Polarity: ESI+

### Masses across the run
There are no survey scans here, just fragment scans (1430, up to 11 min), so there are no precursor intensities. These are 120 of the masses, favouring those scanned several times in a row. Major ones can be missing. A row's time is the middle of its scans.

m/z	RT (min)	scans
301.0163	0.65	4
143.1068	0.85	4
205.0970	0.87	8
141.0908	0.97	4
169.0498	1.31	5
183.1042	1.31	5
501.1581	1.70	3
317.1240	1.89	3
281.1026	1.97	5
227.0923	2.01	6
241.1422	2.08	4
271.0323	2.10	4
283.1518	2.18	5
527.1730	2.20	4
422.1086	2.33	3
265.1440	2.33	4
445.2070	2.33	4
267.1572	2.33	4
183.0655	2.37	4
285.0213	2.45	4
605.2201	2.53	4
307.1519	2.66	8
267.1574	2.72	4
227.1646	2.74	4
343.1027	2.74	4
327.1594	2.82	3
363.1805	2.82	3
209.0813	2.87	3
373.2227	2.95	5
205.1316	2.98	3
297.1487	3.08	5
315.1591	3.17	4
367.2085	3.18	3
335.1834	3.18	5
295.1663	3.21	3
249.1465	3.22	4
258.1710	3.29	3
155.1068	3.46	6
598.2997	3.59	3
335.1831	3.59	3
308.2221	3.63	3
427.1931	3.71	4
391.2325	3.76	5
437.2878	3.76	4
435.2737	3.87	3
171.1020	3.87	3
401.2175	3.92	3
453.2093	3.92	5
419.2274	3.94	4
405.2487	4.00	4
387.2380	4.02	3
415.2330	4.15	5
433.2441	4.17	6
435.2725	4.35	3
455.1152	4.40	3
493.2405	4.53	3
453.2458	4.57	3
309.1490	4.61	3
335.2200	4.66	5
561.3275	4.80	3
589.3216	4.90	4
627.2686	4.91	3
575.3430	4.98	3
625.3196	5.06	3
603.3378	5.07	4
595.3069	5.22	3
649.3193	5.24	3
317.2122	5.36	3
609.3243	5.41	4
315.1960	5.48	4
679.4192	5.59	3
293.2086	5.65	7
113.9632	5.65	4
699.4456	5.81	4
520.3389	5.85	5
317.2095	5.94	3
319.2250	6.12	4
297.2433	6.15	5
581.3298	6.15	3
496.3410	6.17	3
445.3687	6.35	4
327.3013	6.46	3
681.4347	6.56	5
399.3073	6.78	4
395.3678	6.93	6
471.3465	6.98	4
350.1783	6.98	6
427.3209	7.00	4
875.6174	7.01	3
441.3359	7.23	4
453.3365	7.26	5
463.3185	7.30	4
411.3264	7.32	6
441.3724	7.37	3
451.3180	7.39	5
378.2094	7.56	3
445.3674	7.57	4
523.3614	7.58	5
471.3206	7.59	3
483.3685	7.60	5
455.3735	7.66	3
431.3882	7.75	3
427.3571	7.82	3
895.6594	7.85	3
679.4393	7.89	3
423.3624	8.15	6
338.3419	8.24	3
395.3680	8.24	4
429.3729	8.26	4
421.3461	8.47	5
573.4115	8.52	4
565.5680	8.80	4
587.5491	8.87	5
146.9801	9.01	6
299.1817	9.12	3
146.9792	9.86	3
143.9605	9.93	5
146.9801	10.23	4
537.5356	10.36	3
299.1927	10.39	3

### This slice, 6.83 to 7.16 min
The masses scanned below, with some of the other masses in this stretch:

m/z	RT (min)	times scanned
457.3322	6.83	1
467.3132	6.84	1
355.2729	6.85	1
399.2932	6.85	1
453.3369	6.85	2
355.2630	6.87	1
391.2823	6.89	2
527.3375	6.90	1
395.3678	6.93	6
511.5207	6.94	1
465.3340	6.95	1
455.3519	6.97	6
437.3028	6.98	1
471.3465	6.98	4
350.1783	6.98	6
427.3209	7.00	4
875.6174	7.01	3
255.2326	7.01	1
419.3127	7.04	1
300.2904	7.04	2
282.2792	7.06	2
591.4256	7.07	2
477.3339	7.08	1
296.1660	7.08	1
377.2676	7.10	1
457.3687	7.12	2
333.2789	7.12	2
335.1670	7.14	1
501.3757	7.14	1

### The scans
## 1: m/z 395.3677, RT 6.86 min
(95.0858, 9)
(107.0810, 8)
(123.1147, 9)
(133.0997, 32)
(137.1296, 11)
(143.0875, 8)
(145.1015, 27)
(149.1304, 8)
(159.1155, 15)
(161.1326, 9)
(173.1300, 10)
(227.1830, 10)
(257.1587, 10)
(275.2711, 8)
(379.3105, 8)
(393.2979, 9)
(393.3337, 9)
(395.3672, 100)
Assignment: Ion formula probably C29H47+.

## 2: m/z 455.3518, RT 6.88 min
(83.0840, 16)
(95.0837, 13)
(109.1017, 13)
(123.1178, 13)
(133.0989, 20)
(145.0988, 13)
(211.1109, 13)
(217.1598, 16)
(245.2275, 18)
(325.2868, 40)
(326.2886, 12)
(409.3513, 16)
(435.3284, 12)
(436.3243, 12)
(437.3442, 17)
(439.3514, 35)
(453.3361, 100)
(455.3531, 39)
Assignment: Composition C30H47O3+; not identified further.

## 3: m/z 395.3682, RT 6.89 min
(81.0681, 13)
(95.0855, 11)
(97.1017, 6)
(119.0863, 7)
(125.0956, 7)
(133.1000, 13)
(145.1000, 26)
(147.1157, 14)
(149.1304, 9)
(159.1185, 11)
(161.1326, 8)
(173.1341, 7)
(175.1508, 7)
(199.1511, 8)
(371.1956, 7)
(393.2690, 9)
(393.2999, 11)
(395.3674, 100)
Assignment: Ion formula probably C29H47+. This scan alone may not settle the call.

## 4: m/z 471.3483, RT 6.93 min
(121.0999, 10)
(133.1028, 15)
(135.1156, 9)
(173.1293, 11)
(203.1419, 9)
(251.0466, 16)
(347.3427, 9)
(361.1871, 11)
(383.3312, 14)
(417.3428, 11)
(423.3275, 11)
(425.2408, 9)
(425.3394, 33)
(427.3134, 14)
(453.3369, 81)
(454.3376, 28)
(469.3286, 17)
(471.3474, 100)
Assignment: Ion formula probably C30H47O4+.

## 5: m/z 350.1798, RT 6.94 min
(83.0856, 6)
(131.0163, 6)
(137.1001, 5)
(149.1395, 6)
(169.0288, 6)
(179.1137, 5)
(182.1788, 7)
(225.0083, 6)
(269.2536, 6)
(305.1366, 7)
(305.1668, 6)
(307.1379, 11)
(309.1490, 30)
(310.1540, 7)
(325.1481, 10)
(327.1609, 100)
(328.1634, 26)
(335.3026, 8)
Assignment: Low-mass fragments fit 149.1395 C5H17N4O+, 83.0856 C6H11+. Formula: undetermined. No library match.

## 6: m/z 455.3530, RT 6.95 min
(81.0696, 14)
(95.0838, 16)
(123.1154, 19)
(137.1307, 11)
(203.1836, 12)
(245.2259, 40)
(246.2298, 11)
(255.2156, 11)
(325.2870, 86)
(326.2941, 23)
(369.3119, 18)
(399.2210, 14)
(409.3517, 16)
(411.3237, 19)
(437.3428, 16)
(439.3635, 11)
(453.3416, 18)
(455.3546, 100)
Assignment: Losses from the precursor: H2O to 437.3428. Tentative formulas, best first: C30H47O3+, score 0.59. Under C30H47O3+: assigned product ions: 411.3237 C28H43O2+, 325.2870 C24H37+, 245.2259 C18H29+, 81.0696 C6H9+. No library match.

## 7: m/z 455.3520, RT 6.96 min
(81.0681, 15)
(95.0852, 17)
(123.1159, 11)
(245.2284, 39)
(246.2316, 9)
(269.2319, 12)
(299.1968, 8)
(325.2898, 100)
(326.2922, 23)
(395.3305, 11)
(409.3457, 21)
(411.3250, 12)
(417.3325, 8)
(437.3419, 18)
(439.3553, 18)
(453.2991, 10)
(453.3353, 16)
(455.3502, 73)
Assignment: C30H47O3+; most likely C30H46O3 as [M+H]+. No structure assigned.
Assigned peaks:
- 95.0852 C7H11+
- 123.1159 C9H15+
- 325.2898 C24H37+
- 395.3305 C28H43O+ (loss of C2H4O2)
- 409.3457 C29H45O+ (loss of CH2O2)
- 411.3250 C28H43O2+ (loss of C2H4O)
- 437.3419 C30H45O2+ (loss of H2O)
- 455.3502 C30H47O3+ precursor

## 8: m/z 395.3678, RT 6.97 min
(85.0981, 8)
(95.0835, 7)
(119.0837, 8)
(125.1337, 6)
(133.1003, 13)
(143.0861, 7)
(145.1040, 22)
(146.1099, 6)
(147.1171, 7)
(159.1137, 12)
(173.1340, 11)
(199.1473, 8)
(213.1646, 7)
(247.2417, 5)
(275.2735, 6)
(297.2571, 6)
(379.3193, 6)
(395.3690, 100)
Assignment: Low-mass fragments fit 147.1171 C11H15+, 133.1003 C10H13+. Formula: undetermined. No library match.

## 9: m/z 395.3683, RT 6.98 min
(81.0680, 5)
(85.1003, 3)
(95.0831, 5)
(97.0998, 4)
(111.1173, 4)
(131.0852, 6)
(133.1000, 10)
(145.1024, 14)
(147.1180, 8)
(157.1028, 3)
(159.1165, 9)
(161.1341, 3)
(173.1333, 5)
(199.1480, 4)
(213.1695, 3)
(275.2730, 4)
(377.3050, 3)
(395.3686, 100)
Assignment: Ion formula probably C29H47+. This scan alone may not settle the call.

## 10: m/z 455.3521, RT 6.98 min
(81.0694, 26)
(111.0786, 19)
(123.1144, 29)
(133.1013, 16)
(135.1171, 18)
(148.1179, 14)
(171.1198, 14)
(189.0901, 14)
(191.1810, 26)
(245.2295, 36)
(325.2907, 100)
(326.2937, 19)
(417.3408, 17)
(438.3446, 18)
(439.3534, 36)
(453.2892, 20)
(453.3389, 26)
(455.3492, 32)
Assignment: Composition C30H47O3+; not identified further.

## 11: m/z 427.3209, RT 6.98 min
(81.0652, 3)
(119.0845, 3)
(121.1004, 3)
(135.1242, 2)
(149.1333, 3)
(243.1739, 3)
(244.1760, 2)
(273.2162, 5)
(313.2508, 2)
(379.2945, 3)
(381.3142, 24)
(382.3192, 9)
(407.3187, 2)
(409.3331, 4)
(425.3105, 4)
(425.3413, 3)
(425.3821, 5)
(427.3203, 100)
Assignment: Composition C28H43O3+; not identified further.

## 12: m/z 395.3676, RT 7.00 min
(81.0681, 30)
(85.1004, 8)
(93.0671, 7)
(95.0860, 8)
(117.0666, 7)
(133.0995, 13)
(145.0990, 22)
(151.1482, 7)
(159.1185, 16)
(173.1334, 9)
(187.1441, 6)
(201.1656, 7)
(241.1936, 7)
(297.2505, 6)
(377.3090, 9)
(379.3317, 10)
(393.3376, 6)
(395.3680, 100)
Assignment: Ion formula probably C29H47+.

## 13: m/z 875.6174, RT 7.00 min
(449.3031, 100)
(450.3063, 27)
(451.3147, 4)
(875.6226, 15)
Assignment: Ion formula probably C56H84NaO6+. Likely class: Steroids and steroid derivatives.

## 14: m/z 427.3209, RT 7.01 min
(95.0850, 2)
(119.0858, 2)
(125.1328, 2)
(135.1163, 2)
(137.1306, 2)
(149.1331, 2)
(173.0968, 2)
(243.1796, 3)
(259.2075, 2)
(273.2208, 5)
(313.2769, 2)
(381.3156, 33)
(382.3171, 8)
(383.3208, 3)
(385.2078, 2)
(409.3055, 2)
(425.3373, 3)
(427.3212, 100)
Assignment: C28H43O3+; most likely C28H42O3 as [M+H]+. No structure assigned.
Assigned peaks:
- 95.0850 C7H11+
- 119.0858 C9H11+
- 125.1328 C9H17+
- 135.1163 C10H15+
- 149.1331 C11H17+
- 273.2208 C19H29O+
- 381.3156 C27H41O+ (loss of CH2O2)
- 427.3212 C28H43O3+ precursor

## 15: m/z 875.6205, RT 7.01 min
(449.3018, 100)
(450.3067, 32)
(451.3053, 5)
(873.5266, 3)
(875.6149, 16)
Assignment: Comes out with scan 14, and together they fit one molecule, C28H42O3, as [M+H]+ there and [2M+Na]+ here. The ion is then C56H84NaO6+.
Assigned peaks:
- 449.3018 C28H42NaO3+
- 451.3053 C26H43O6+
- 875.6149 C56H84NaO6+ precursor

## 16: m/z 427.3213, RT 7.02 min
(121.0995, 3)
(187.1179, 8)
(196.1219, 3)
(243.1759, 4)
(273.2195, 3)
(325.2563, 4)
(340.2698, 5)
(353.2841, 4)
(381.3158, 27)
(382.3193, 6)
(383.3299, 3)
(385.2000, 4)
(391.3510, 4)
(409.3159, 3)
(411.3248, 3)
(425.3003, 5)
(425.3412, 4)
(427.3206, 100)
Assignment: Ion formula probably C28H43O3+.

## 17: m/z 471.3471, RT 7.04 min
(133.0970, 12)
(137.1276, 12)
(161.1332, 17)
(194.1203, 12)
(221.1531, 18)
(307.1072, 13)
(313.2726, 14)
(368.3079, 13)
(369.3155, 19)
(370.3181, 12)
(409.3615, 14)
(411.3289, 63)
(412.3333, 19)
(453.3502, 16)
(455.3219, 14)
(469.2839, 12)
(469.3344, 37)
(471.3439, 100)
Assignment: Composition C30H47O4+; not identified further.

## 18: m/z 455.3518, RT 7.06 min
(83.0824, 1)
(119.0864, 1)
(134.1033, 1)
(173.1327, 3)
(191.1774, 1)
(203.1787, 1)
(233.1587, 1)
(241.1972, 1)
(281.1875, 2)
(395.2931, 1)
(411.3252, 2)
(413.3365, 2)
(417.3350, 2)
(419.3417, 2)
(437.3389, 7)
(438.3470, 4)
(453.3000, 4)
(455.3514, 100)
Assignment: Composition C30H47O3+; not identified further.

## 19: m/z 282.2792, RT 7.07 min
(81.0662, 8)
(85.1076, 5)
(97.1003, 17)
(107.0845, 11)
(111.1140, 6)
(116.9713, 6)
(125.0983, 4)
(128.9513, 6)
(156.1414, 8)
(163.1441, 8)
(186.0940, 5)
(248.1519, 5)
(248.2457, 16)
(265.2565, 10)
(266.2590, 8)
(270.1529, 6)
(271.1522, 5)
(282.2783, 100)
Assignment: Composition C18H36NO+; not identified further.

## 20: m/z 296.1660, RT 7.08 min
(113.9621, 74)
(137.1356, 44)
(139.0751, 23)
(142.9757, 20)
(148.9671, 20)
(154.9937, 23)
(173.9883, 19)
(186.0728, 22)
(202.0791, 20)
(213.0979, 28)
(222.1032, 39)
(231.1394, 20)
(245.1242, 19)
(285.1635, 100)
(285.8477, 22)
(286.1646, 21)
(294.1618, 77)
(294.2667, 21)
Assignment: Formula: undetermined. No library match.

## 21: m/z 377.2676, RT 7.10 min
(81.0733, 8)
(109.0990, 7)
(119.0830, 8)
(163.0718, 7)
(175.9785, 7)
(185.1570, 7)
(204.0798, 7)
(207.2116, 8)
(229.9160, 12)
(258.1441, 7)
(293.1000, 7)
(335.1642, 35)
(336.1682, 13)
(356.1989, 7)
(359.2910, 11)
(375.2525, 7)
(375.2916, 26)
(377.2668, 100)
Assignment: Formula: undetermined. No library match.

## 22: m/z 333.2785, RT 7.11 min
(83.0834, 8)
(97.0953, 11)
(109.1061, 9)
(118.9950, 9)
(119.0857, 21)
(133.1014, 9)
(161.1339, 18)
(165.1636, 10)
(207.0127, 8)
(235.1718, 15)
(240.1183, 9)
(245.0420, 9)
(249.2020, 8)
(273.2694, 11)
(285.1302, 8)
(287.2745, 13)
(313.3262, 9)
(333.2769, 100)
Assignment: Ion formula probably C22H37O2+.

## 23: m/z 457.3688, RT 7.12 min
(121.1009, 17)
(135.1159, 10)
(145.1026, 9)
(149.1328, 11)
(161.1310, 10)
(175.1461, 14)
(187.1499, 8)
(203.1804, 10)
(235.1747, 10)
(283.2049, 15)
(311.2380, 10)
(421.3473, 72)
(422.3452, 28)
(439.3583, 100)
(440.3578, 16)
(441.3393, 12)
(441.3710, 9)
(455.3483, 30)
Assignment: Losses from the precursor: H2O to 439.3583, 2 H2O to 421.3473. Low-mass fragments fit 149.1328 C11H17+, 135.1159 C10H15+, 121.1009 C9H13+. Formula: undetermined. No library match.

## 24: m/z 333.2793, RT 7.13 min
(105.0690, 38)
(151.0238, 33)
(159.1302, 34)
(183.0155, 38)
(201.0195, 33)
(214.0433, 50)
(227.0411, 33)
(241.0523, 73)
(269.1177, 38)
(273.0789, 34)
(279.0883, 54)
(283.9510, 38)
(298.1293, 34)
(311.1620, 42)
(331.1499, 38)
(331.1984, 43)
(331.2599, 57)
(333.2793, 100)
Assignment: Ion formula probably C22H37O2+. This scan alone may not settle the call. Some main peaks are unassigned, so the spectrum may be mixed.

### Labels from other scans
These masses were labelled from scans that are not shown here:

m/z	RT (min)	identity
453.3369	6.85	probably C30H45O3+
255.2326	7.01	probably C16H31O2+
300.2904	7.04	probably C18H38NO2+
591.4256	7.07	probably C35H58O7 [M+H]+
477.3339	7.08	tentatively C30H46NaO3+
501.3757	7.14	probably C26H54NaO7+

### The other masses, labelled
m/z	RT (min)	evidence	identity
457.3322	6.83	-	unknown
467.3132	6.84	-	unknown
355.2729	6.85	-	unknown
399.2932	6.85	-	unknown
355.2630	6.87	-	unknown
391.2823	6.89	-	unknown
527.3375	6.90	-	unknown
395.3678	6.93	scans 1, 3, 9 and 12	tentatively C29H47+
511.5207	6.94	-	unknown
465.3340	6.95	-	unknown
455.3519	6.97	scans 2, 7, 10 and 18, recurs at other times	probably C30H46O3 [M+H]+ (perhaps background, or a peak's tail)
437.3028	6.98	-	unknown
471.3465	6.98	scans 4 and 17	tentatively C30H47O4+
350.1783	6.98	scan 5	unknown
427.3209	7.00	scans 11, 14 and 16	probably C28H42O3 [M+H]+
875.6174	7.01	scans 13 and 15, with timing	probably [2M+Na]+ of the molecule that gives 427.3209 (C28H42O3)
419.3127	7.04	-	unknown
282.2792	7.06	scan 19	probably C18H36NO+
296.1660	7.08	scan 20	unknown
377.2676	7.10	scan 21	unknown
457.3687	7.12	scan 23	unknown
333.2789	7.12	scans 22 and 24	tentatively C22H37O2+
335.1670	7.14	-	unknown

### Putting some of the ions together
- At 7.00 min, 2 masses probably come from one molecule, C28H42O3: 427.3209 [M+H]+ and 875.6174 [2M+Na]+.